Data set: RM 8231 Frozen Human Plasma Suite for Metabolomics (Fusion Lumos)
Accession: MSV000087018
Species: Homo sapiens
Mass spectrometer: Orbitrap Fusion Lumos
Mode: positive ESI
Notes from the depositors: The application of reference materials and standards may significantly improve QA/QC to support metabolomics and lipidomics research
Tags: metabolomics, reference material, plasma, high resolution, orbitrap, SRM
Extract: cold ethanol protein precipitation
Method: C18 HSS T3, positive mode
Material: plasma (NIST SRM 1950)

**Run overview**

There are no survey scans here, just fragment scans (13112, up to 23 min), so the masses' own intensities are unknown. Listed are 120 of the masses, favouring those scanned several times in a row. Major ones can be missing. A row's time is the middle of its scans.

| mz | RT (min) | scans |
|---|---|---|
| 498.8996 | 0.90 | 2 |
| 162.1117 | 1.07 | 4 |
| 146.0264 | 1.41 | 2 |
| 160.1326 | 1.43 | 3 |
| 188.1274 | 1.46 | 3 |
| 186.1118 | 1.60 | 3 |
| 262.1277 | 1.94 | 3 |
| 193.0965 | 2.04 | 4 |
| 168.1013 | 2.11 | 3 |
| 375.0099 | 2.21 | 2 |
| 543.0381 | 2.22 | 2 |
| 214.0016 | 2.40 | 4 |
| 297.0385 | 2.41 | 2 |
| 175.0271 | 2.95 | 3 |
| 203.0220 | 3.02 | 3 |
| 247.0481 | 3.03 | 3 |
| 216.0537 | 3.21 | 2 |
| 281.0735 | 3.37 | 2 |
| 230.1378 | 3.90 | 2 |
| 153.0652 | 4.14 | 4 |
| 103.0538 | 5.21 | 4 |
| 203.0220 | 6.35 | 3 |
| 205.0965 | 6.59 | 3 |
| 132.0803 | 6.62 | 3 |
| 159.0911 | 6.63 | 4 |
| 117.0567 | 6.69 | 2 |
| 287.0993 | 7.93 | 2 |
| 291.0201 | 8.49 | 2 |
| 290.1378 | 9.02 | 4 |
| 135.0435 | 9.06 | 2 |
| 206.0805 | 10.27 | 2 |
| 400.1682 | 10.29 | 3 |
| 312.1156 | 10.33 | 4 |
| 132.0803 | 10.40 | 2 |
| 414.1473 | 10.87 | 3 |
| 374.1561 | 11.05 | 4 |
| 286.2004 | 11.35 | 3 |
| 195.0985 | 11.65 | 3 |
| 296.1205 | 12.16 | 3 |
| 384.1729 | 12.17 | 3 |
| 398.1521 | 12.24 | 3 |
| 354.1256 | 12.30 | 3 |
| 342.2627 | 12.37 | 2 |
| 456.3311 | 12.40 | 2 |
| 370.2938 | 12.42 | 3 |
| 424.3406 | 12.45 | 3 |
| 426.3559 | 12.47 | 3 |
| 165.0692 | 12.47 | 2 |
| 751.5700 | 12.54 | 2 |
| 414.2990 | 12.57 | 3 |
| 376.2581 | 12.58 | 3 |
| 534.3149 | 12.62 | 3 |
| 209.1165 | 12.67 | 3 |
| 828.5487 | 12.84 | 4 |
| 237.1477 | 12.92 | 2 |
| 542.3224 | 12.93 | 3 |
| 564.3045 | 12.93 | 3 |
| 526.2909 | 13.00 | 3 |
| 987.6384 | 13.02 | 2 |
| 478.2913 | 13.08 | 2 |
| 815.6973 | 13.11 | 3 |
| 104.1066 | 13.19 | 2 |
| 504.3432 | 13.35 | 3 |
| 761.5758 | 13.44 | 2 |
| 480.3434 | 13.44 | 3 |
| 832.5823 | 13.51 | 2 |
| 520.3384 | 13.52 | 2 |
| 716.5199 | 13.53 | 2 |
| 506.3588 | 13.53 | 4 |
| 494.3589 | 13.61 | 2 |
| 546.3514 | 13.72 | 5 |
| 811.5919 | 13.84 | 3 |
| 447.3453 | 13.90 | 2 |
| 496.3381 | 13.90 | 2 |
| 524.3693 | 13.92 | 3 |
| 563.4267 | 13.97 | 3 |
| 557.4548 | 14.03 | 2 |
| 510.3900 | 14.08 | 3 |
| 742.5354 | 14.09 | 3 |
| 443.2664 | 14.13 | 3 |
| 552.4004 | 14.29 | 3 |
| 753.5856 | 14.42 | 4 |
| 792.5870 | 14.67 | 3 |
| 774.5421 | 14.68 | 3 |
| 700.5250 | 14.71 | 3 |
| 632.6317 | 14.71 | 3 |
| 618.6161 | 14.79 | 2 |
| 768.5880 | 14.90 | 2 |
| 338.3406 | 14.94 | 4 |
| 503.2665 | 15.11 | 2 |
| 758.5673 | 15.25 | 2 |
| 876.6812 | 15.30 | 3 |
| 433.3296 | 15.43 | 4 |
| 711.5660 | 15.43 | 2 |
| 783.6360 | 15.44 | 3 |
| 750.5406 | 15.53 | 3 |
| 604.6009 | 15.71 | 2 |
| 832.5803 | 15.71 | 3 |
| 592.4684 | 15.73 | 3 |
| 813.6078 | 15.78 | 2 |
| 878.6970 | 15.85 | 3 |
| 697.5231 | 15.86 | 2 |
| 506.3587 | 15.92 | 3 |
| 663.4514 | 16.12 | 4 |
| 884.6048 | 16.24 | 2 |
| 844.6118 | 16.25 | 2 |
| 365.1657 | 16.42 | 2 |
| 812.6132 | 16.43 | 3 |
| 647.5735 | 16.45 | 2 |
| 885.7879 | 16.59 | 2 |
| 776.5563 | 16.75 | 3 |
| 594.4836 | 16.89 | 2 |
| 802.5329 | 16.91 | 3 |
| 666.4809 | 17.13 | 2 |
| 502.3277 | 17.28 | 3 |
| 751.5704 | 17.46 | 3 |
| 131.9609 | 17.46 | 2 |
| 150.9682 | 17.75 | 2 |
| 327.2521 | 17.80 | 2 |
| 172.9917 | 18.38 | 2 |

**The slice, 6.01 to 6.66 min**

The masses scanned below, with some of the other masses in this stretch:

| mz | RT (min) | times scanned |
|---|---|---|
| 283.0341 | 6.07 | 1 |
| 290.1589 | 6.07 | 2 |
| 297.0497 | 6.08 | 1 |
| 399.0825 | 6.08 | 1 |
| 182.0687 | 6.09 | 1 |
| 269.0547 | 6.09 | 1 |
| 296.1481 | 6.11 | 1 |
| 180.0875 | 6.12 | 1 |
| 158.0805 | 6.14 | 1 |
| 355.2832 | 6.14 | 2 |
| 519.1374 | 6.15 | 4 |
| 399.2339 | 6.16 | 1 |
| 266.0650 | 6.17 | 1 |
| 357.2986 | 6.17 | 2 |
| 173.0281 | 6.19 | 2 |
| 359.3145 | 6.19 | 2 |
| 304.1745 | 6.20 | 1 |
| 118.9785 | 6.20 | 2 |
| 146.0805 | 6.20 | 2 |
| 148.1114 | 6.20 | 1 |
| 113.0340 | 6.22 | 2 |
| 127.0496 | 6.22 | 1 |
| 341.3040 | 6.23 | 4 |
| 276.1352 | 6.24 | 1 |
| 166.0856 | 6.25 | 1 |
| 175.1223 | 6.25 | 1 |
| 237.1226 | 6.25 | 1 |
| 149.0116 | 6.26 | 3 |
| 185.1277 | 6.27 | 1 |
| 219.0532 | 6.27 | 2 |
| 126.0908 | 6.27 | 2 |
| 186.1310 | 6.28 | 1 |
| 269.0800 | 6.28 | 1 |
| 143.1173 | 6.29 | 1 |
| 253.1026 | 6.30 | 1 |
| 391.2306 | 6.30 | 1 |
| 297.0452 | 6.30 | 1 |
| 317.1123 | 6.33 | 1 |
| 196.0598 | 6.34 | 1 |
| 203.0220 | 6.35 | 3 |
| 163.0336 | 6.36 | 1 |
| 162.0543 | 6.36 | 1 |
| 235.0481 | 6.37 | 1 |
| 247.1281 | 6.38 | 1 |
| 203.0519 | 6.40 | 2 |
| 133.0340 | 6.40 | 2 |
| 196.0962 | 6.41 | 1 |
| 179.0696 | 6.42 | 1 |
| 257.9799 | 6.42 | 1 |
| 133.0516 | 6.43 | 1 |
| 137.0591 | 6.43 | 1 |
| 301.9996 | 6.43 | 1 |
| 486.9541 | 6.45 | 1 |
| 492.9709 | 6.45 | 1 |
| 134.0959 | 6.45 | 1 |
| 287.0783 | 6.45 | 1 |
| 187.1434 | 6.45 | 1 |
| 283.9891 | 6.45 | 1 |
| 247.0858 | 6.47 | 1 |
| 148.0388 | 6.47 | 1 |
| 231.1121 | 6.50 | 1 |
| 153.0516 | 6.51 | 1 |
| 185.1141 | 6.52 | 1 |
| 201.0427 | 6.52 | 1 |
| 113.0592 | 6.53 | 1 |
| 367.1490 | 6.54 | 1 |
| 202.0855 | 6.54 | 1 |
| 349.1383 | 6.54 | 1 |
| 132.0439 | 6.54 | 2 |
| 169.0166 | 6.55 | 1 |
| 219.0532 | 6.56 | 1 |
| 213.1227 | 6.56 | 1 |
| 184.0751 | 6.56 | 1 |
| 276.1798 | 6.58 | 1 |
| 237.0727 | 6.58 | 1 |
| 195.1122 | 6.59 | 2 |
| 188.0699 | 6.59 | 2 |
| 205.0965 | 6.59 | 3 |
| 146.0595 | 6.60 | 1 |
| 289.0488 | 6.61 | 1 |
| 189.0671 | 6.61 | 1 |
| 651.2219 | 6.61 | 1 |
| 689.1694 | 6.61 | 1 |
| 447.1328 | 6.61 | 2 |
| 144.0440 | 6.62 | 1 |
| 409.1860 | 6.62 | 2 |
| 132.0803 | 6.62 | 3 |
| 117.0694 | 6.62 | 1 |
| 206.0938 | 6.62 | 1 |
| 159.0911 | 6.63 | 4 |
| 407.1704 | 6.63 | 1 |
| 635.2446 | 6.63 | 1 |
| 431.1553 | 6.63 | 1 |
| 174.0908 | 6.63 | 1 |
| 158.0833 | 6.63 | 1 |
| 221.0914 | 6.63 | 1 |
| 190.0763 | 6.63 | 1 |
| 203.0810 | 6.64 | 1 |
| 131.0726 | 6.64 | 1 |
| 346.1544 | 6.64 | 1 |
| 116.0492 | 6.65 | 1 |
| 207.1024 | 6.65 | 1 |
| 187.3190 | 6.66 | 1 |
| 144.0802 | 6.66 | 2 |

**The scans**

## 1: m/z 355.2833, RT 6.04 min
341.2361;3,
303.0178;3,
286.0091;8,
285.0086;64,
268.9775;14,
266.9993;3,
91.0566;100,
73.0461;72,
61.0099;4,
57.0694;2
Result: Likely siloxane background ion.

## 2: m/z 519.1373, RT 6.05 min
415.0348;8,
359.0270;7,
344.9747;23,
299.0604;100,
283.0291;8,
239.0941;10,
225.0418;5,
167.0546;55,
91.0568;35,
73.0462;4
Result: Likely siloxane background ion.

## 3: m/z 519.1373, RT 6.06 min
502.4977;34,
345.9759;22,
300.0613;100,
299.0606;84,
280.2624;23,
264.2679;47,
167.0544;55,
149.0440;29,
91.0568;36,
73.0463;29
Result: Likely siloxane background ion. This scan alone may not settle the call.

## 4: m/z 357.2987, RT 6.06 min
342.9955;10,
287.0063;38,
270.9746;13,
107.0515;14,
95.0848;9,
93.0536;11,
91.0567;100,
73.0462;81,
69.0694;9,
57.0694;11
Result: Tentative composition C21H41O4+. Much of the strong signal is not assigned to this ion.

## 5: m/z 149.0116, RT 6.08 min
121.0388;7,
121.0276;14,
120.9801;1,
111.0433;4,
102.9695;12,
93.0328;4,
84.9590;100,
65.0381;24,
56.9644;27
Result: Probably not a sample metabolite as such: iron adduct ion, FeCH9N4O+. This scan alone may not settle the call.

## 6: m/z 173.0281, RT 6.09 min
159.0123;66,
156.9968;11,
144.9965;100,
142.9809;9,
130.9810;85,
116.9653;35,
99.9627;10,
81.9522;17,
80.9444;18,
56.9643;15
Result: Likely inorganic or metal-containing ion. This scan alone may not settle the call.

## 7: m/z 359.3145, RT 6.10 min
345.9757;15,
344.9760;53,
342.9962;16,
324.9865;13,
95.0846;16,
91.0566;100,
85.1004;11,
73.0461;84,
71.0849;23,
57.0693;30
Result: The ion is C21H43O4+. Much of the strong signal is not assigned to this ion.

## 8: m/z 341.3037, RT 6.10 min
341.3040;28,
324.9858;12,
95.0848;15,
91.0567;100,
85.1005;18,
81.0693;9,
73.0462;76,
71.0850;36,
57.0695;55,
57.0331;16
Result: The ion is C21H41O3+. Much of the strong signal is not assigned to this ion.

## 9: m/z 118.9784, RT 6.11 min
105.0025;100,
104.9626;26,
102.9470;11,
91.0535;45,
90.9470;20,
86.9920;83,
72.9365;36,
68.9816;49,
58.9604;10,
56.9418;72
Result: Probably not a sample metabolite as such: iron adduct ion, FeC2H7O2+.

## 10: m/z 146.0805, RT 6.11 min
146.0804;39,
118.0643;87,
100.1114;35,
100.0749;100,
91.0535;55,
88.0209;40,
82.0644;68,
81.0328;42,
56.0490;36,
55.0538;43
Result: Tentative composition C6H12NO3+.
Peak assignments:
- 55.0538: C4H7+ (C2H5NO3 lost)
- 56.0490: C3H6N+ (C3H6O3 lost)
- 81.0328: C5H5O+
- 82.0644: C5H8N+ (CH2O2 + H2O lost)
- 100.0749: C5H10NO+ (CH2O2 lost)
- 146.0804: C6H12NO3+ (precursor)

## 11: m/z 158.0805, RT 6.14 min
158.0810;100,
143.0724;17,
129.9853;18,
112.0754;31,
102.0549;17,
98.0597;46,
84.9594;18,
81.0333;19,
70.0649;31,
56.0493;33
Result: Ion C7H12NO3+, likely [M+H]+ of C7H11NO3; structure open.
Ranked candidates for C7H13NO4 [M+H-H2O]+:
- Calistegin B2, OC1C2CCC(O)(N2)C(O)C1O 0.15
- none of these 0.85
Peak assignments:
- 56.0493: C3H6N+ (C4H6O3 lost)
- 70.0649: C4H8N+ (C3H4O3 lost)
- 81.0333: C5H5O+ (C2H7NO2 lost)
- 98.0597: C5H8NO+ (C2H4O2 lost)
- 102.0549: C4H8NO2+ (C3H4O lost)
- 112.0754: C6H10NO+ (CH2O2 lost)
- 158.0810: C7H12NO3+ (precursor)

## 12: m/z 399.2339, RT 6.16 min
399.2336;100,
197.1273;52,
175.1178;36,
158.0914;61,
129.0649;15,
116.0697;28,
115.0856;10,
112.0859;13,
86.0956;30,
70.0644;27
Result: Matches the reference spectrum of Pyroglutamylisoleucylarginine. Formula C17H30N6O5, ion [M+H]+, structure CCC(C)C(NC(=O)C1CCC(=O)N1)C(=O)NC(CCCN=C(N)N)C(=O)O. Stereochemistry is not determined.
Peak assignments:
- 70.0644: C4H8N+
- 86.0956: C5H12N+
- 112.0859: C5H10N3+
- 115.0856: C5H11N2O+
- 116.0697: C5H10NO2+
- 129.0649: C5H9N2O2+
- 158.0914: C6H12N3O2+
- 175.1178: C6H15N4O2+
- 197.1273: C10H17N2O2+
- 399.2336: C17H31N6O5+ (precursor)

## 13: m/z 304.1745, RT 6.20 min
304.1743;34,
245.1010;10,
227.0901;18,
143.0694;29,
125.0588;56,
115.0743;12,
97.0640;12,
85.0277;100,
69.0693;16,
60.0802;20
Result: CAR 7:1;O2, C14H25NO6, [M+H]+; acylcarnitine by its class-specific fragments.
Peak assignments:
- 60.0802: C3H10N+
- 69.0693: C5H9+
- 85.0277: C4H5O2+
- 97.0640: C6H9O+
- 115.0743: C6H11O2+ (C8H15NO4 lost)
- 125.0588: C7H9O2+ (C7H17NO4 lost)
- 143.0694: C7H11O3+ (C7H15NO3 lost)
- 227.0901: C11H15O5+
- 245.1010: C11H17O6+ (C3H9N lost)
- 304.1743: C14H26NO6+ (precursor)

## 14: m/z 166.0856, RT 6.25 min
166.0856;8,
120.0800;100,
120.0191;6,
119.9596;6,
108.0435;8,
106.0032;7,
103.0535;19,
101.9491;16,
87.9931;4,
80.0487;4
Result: Formula C9H11NO2, ion [M+H]+. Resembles Phenylalanine (NC(Cc1ccccc1)C(=O)O) but not peak for peak; possibly an isomer.
Peak assignments:
- 103.0535: C8H7+ (CH5NO2 lost)
- 120.0800: C8H10N+ (CH2O2 lost)
- 166.0856: C9H12NO2+ (precursor)

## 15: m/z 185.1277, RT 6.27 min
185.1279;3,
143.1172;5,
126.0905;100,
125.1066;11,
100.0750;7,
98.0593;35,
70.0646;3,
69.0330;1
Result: The ion is C9H17N2O2+. Class: Pyrrolidines.
Peak assignments:
- 98.0593: C5H8NO+ (C4H9NO lost)
- 100.0750: C5H10NO+ (C4H7NO lost)
- 125.1066: C7H13N2+ (C2H4O2 lost)
- 126.0905: C7H12NO+ (C2H5NO lost)
- 143.1172: C7H15N2O+ (C2H2O lost)
- 185.1279: C9H17N2O2+ (precursor)

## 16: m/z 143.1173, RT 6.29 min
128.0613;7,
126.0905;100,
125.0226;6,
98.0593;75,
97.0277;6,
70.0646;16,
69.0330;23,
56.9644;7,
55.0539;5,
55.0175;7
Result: The ion is C7H15N2O+.
Peak assignments:
- 55.0175: C3H3O+ (C4H12N2 lost)
- 55.0539: C4H7+ (C3H8N2O lost)
- 69.0330: C4H5O+ (C3H10N2 lost)
- 70.0646: C4H8N+ (C3H7NO lost)
- 98.0593: C5H8NO+ (C2H7N lost)
- 126.0905: C7H12NO+ (NH3 lost)

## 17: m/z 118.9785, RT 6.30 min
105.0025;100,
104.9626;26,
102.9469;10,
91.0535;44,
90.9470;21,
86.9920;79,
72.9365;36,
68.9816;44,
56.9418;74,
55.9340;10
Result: Probably not a sample metabolite as such: iron adduct ion, FeC2H7O2+.

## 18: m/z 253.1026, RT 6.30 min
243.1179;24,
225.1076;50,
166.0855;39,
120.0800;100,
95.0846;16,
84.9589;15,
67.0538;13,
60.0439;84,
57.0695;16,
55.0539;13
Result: Neutral losses: CO to 225.1076. Small ions: 95.0846 C7H11+, 67.0538 C5H7+, 60.0439 C2H6NO+, 57.0695 C4H9+, 55.0539 C4H7+. Formula candidates: C9H21N2O2S2+ 0.09. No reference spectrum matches.

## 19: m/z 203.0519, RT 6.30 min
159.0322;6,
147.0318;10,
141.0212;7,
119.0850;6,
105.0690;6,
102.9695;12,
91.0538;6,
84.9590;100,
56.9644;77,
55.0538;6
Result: Probably not a sample metabolite as such: calcium adduct ion, CaC6H15N2OS+.

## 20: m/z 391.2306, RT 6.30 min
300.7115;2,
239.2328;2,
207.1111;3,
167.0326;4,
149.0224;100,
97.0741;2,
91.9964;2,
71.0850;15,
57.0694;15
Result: Likely N-[3-(2-oxopyrrolidin-1-yl)propyl]acetamide, CC(=O)NCCCN1CCCC1=O (C9H16N2O2, [2M+Na]+). Class: Pyrrolidines. This ion alone may not settle the call.
Peak assignments:
- 57.0694: C4H9+
- 71.0850: C5H11+
- 149.0224: C8H5O3+

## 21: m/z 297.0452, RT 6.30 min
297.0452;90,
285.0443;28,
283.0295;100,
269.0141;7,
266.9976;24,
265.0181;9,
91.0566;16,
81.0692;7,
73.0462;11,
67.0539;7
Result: Small ions: 81.0692 C6H9+, 67.0539 C5H7+. Formula candidates: C10H9N4O7+ 0.17. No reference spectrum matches.

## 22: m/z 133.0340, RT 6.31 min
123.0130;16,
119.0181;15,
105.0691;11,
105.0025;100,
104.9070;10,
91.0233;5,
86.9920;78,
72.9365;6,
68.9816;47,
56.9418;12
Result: Probably not a sample metabolite as such: magnesium adduct ion, MgC3H9O4+.

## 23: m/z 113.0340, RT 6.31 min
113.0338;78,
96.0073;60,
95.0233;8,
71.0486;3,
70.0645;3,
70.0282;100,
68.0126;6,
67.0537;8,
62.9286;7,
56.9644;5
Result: Tentatively Uracil, O=c1cc[nH]c(=O)[nH]1 (C4H4N2O2, [M+H]+).
Ranked candidates for C4H4N2O2 [M+H]+:
- Uracil, O=c1cc[nH]c(=O)[nH]1 0.61
- none of these 0.39
Peak assignments:
- 68.0126: C3H2NO+ (CH3NO lost)
- 70.0282: C3H4NO+ (HNCO lost)
- 95.0233: C4H3N2O+ (H2O lost)
- 96.0073: C4H2NO2+ (NH3 lost)
- 113.0338: C4H5N2O2+ (precursor)

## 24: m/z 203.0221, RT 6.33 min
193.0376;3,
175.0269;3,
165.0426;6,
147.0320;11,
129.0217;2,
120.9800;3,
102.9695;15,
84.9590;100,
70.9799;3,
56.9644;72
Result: Probably not a sample metabolite as such: calcium adduct ion, CaC6H11O5+.

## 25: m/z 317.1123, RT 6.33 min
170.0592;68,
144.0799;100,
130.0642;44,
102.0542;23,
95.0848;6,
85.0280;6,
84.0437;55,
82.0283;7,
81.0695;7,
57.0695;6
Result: The ion is C16H17N2O5+. Class: Carboxylic acids and derivatives.
Peak assignments:
- 57.0695: C4H9+
- 81.0695: C6H9+
- 82.0283: C4H4NO+
- 84.0437: C4H6NO+
- 85.0280: C4H5O2+
- 95.0848: C7H11+
- 102.0542: C4H8NO2+
- 130.0642: C9H8N+ (C7H9NO5 lost)
- 144.0799: C10H10N+ (C6H7NO5 lost)
- 170.0592: C11H8NO+ (C5H9NO4 lost)

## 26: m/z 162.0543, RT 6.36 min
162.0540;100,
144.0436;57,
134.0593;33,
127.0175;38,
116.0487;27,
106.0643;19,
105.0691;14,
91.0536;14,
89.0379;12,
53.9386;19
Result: Ion C9H8NO2+, likely [M+H]+ of C9H7NO2; structure open.
Ranked candidates for C9H7NO2 [M+H]+:
- Jineol, Oc1cnc2c(O)cccc2c1 0.10
- Quinoline-4,8-diol, Oc1ccnc2c(O)cccc12 0.05
- quinoline-2,6-diol, Oc1ccc2nc(O)ccc2c1 0.04
- 2,8-Quinolinediol, O=c1ccc2cccc(O)c2[nH]1 0.04
- none of these 0.77
Peak assignments:
- 89.0379: C7H5+ (C2H3NO2 lost)
- 91.0536: C7H7+ (C2HNO2 lost)
- 106.0643: C7H8N+ (C2O2 lost)
- 116.0487: C8H6N+ (CH2O2 lost)
- 134.0593: C8H8NO+ (CO lost)
- 144.0436: C9H6NO+ (H2O lost)
- 162.0540: C9H8NO2+ (precursor)

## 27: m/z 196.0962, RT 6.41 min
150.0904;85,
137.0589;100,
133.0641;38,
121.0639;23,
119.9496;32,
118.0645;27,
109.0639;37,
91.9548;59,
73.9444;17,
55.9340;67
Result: Tentatively 2-amino-3-(4-methoxyphenyl)propanoic acid, COc1ccc(CC(N)C(=O)O)cc1 (C10H13NO3, [M+H]+).
Ranked candidates for C10H13NO3 [M+H]+:
- 2-amino-3-(4-methoxyphenyl)propanoic acid, COc1ccc(CC(N)C(=O)O)cc1 0.59
- none of these 0.41
Peak assignments:
- 109.0639: C7H9O+ (C3H5NO2 lost)
- 118.0645: C8H8N+ (C2H6O3 lost)
- 121.0639: C8H9O+ (C2H5NO2 lost)
- 133.0641: C9H9O+ (CH5NO2 lost)
- 137.0589: C8H9O2+ (C2H5NO lost)
- 150.0904: C9H12NO+ (CH2O2 lost)

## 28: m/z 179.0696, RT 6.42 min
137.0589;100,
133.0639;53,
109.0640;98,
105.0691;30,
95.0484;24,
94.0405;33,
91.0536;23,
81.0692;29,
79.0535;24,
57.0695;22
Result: Comes out with scan 27, and the two masses fit one molecule, C10H13NO3, as [M+H]+ there and [M+H-NH3]+ here. So this ion is probably C10H11O3+.
Peak assignments:
- 79.0535: C6H7+ (C4H4O3 lost)
- 81.0692: C6H9+ (C4H2O3 lost)
- 91.0536: C7H7+ (C3H4O3 lost)
- 94.0405: C6H6O+•
- 95.0484: C6H7O+ (C4H4O2 lost)
- 105.0691: C8H9+ (C2H2O3 lost)
- 109.0640: C7H9O+ (C3H2O2 lost)
- 133.0639: C9H9O+ (CH2O2 lost)
- 137.0589: C8H9O2+ (C2H2O lost)

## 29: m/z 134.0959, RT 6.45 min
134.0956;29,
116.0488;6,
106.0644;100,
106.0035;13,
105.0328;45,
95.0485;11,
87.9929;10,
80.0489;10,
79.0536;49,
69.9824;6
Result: The ion is C9H12N+.
Peak assignments:
- 79.0536: C6H7+ (C3H5N lost)
- 80.0489: C5H6N+ (C4H6 lost)
- 106.0644: C7H8N+ (C2H4 lost)
- 134.0956: C9H12N+ (precursor)

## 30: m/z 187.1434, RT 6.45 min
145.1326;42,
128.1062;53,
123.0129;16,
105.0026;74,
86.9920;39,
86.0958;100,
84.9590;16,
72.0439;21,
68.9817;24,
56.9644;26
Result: Ion C9H19N2O2+, likely [M+H]+ of C9H18N2O2; structure open.
Peak assignments:
- 72.0439: C3H6NO+ (C6H13NO lost)
- 86.0958: C5H12N+ (C4H7NO2 lost)
- 128.1062: C7H14NO+ (C2H5NO lost)
- 145.1326: C7H17N2O+ (C2H2O lost)

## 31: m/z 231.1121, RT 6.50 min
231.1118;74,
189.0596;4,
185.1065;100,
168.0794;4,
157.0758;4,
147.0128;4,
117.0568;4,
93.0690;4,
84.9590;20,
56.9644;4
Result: Ion C13H15N2O2+, likely [M+H]+ of C13H14N2O2; structure open.
Ranked candidates for C13H14N2O2 [M+H]+:
- O=C(O)C1CCCN1c1c[nH]c2ccccc12 (in silico) 0.06
- 2-(4-phenylpyrazol-1-yl)butanoic acid, CCC(C(=O)O)n1cc(-c2ccccc2)cn1 0.04
- 1-(1H-indol-2-yl)pyrrolidine-2-carboxylic acid, O=C(O)C1CCCN1c1cc2ccccc2[nH]1 0.03
- none of these 0.87
Peak assignments:
- 157.0758: C10H9N2+ (C3H6O2 lost)
- 185.1065: C12H13N2+ (CH2O2 lost)
- 231.1118: C13H15N2O2+ (precursor)

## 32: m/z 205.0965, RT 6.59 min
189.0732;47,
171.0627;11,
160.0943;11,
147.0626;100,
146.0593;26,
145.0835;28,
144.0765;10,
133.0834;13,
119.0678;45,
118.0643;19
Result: The ion is C11H13N2O2+. Much of the strong signal is not assigned to this ion.

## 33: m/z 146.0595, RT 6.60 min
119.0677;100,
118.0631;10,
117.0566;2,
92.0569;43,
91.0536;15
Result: The ion is C9H8NO+. Possibly formed in the source. Much of the strong signal is not assigned to this ion.

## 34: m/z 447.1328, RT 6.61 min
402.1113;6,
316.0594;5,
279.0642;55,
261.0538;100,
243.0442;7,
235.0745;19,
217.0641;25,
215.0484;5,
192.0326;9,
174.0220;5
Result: Formula candidates: C22H25Cl2N4O2+ 0.21. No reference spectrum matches.

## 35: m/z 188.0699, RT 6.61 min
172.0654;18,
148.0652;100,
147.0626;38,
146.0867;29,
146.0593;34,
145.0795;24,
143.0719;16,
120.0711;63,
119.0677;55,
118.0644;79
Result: The ion is C11H10NO2+. Much of the strong signal is not assigned to this ion.

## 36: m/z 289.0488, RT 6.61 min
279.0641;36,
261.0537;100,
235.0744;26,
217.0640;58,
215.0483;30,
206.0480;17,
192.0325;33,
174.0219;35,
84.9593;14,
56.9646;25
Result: Neutral losses: CO to 261.0537, C2H2O3 to 215.0483. Formula: undetermined. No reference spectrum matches.

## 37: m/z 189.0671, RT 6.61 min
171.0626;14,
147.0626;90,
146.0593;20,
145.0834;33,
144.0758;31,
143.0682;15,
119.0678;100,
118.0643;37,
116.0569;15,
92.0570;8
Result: Formula: undetermined. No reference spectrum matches.

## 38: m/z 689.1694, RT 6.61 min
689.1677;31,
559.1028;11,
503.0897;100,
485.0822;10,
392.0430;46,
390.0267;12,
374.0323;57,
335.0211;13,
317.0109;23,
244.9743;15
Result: Formula candidates: C24H39N2O17P2+ 0.09. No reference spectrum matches.

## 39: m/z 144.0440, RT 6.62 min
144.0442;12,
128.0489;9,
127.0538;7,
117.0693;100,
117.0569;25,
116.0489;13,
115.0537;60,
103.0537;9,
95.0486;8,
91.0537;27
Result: Tentative composition C9H6NO+. The call may need more than this one scan.

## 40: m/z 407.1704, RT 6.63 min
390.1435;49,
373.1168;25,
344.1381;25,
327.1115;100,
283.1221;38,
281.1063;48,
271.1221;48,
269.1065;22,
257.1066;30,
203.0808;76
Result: Ion C22H23N4O4+, likely [M+H]+ of C22H22N4O4; structure open.
Ranked candidates for C22H22N4O4 [M+H]+:
- NC(Cc1c(-c2[nH]c3ccccc3c2CC(N)C(=O)O)[nH]c2ccccc12)C(=O)O 0.48
- CC(N)(C(=O)O)c1c(-n2cc(CC(N)C(=O)O)c3ccccc32)[nH]c2ccccc12 0.08
- none of these 0.44
Peak assignments:
- 203.0808: C11H11N2O2+
- 271.1221: C19H15N2+ (C3H8N2O4 lost)
- 281.1063: C20H13N2+
- 327.1115: C21H15N2O2+
- 344.1381: C21H18N3O2+ (CH5NO2 lost)

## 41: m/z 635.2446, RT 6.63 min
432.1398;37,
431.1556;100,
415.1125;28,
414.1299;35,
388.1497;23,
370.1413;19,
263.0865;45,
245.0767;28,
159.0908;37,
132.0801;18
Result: Small ions: 159.0908 C10H11N2+, 132.0801 C9H10N+. Often a marker: 159.0908 (tryptophan immonium); isomers are possible. Formula: undetermined. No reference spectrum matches.

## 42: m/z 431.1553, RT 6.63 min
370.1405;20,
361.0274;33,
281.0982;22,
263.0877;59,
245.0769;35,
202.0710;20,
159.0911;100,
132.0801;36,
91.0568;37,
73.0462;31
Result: Small ions: 132.0801 C9H10N+. Formula: undetermined. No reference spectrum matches.

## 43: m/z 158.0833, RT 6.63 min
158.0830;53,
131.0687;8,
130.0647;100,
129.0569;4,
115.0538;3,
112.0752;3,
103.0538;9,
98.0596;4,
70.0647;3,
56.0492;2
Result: Small ions: 130.0647 C9H8N+, 103.0538 C8H7+. Often a marker: 130.0647 (indole methylene); isomers are possible. Formula: undetermined. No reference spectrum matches.

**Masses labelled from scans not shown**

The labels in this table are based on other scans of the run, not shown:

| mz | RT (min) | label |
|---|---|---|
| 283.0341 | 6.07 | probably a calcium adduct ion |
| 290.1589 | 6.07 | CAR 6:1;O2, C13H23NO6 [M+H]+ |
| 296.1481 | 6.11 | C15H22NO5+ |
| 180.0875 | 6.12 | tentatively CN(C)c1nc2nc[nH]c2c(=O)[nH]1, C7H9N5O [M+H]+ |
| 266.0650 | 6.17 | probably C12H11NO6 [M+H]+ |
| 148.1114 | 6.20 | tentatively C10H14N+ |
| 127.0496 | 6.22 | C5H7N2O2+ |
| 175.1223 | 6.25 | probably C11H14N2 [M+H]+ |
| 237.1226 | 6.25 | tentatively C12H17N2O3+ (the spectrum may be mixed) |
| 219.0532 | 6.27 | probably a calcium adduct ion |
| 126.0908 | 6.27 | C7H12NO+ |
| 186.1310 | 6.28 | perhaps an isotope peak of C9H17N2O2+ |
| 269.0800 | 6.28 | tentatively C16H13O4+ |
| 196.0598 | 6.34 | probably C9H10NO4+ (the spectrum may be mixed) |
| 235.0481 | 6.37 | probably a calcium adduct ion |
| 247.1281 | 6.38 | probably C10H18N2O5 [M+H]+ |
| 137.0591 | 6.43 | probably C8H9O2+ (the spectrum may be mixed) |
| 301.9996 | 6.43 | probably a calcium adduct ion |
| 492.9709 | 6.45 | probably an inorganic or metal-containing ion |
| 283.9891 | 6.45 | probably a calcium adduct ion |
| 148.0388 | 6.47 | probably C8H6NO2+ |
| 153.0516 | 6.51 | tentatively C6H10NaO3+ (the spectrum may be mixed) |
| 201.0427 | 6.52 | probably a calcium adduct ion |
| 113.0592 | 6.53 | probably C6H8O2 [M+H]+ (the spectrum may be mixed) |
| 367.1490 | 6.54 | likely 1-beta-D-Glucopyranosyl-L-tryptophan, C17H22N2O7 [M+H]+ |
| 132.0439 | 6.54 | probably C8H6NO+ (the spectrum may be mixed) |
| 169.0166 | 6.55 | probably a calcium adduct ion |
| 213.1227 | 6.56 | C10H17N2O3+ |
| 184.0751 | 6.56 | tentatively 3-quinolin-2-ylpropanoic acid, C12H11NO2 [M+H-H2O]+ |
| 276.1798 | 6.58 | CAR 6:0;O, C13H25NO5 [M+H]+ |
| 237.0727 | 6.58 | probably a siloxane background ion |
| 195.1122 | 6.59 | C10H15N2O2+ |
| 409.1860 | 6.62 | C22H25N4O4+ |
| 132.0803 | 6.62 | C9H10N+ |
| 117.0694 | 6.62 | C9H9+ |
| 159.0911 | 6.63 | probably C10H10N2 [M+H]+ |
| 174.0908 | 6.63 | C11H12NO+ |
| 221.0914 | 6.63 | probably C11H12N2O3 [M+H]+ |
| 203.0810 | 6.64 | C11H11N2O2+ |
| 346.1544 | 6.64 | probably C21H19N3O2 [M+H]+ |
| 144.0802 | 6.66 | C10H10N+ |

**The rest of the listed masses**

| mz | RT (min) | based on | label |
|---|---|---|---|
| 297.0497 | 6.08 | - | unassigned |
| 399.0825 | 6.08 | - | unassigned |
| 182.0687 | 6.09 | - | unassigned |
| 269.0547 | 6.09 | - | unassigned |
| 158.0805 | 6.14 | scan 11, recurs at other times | probably C7H11NO3 [M+H]+ (perhaps background, or a peak's tail) |
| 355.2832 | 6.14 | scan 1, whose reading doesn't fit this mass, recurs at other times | unassigned (perhaps background, or a peak's tail) |
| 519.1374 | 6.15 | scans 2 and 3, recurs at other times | probably a siloxane background ion (perhaps background, or a peak's tail) |
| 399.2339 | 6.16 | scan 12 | putatively Pyroglutamylisoleucylarginine or an isomer, C17H30N6O5 [M+H]+ |
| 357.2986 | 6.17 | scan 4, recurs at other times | tentatively C21H41O4+ (the spectrum may be mixed) (perhaps background, or a peak's tail) |
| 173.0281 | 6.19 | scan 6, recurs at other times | probably an inorganic or metal-containing ion (perhaps background, or a peak's tail) |
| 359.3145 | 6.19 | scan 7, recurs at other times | probably C21H43O4+ (the spectrum may be mixed) (perhaps background, or a peak's tail) |
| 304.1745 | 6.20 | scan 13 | CAR 7:1;O2, C14H25NO6 [M+H]+ |
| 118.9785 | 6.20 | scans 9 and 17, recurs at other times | probably an iron adduct ion (perhaps background, or a peak's tail) |
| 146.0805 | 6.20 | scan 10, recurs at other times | tentatively C6H12NO3+ (perhaps background, or a peak's tail) |
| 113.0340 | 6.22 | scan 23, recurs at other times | tentatively Uracil, C4H4N2O2 [M+H]+ (perhaps background, or a peak's tail) |
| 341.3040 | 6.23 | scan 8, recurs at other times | probably C21H41O3+ (the spectrum may be mixed) (perhaps background, or a peak's tail) |
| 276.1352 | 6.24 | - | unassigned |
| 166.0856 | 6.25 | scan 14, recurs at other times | tentatively Phenylalanine or an isomer, C9H11NO2 [M+H]+ (perhaps background, or a peak's tail) |
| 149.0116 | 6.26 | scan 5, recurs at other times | probably an iron adduct ion (perhaps background, or a peak's tail) |
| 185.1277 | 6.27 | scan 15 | C9H17N2O2+ |
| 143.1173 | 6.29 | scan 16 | C7H15N2O+ |
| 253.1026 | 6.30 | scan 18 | unassigned |
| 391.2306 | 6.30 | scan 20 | likely N-[3-(2-oxopyrrolidin-1-yl)propyl]acetamide, C9H16N2O2 [2M+Na]+ |
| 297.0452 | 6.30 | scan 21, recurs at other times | unassigned (perhaps background, or a peak's tail) |
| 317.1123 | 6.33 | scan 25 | C16H17N2O5+ |
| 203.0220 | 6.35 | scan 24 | probably a calcium adduct ion |
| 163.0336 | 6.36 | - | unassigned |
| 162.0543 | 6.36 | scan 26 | probably C9H7NO2 [M+H]+ |
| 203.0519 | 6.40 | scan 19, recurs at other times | probably a calcium adduct ion (perhaps background, or a peak's tail) |
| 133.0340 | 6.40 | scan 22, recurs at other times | probably a magnesium adduct ion (perhaps background, or a peak's tail) |
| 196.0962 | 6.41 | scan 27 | tentatively 2-amino-3-(4-methoxyphenyl)propanoic acid, C10H13NO3 [M+H]+ |
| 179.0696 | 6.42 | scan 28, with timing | probably [M+H-NH3]+ of the molecule that gives 196.0962 (tentatively 2-amino-3-(4-methoxyphenyl)propanoic acid) |
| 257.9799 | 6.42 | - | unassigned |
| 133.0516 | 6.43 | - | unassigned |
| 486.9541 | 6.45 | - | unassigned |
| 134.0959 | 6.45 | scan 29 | C9H12N+ |
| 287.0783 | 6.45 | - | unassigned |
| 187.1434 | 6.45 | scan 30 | probably C9H18N2O2 [M+H]+ |
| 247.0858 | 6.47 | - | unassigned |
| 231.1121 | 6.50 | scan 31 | probably C13H14N2O2 [M+H]+ |
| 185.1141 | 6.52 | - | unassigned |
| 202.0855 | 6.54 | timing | probably [M+H]+ of the molecule that gives 184.0751 (tentatively 3-quinolin-2-ylpropanoic acid) |
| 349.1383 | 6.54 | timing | probably [M+H-H2O]+ of the molecule that gives 367.1490 (likely 1-beta-D-Glucopyranosyl-L-tryptophan) |
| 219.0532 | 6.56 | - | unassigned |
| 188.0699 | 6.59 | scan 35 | probably C11H10NO2+ (the spectrum may be mixed) |
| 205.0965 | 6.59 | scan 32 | probably C11H13N2O2+ (the spectrum may be mixed) |
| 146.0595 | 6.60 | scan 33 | probably C9H8NO+ (the spectrum may be mixed) |
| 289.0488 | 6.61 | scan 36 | unassigned |
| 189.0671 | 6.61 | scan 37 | unassigned |
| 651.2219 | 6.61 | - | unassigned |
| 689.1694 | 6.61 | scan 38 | unassigned |
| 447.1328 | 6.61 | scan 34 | unassigned |
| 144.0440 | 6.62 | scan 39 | tentatively C9H6NO+ |
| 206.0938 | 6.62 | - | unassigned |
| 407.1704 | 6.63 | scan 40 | probably C22H22N4O4 [M+H]+ |
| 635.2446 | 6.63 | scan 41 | unassigned |
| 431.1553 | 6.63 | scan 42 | unassigned |
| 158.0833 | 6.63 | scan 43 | unassigned |
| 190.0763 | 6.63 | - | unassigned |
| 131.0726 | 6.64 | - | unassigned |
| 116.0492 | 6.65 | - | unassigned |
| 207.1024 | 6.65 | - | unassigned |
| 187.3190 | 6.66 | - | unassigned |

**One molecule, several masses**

- At 6.41 min, 2 masses probably come from one molecule, tentatively 2-amino-3-(4-methoxyphenyl)propanoic acid (C10H13NO3): 196.0962 [M+H]+ and 179.0696 [M+H-NH3]+.
- At 6.54 min, 2 masses probably come from one molecule, likely 1-beta-D-Glucopyranosyl-L-tryptophan (C17H22N2O7): 367.1490 [M+H]+ and 349.1383 [M+H-H2O]+.
- At 6.56 min, 2 masses probably come from one molecule, tentatively 3-quinolin-2-ylpropanoic acid (C12H11NO2): 184.0751 [M+H-H2O]+ and 202.0855 [M+H]+.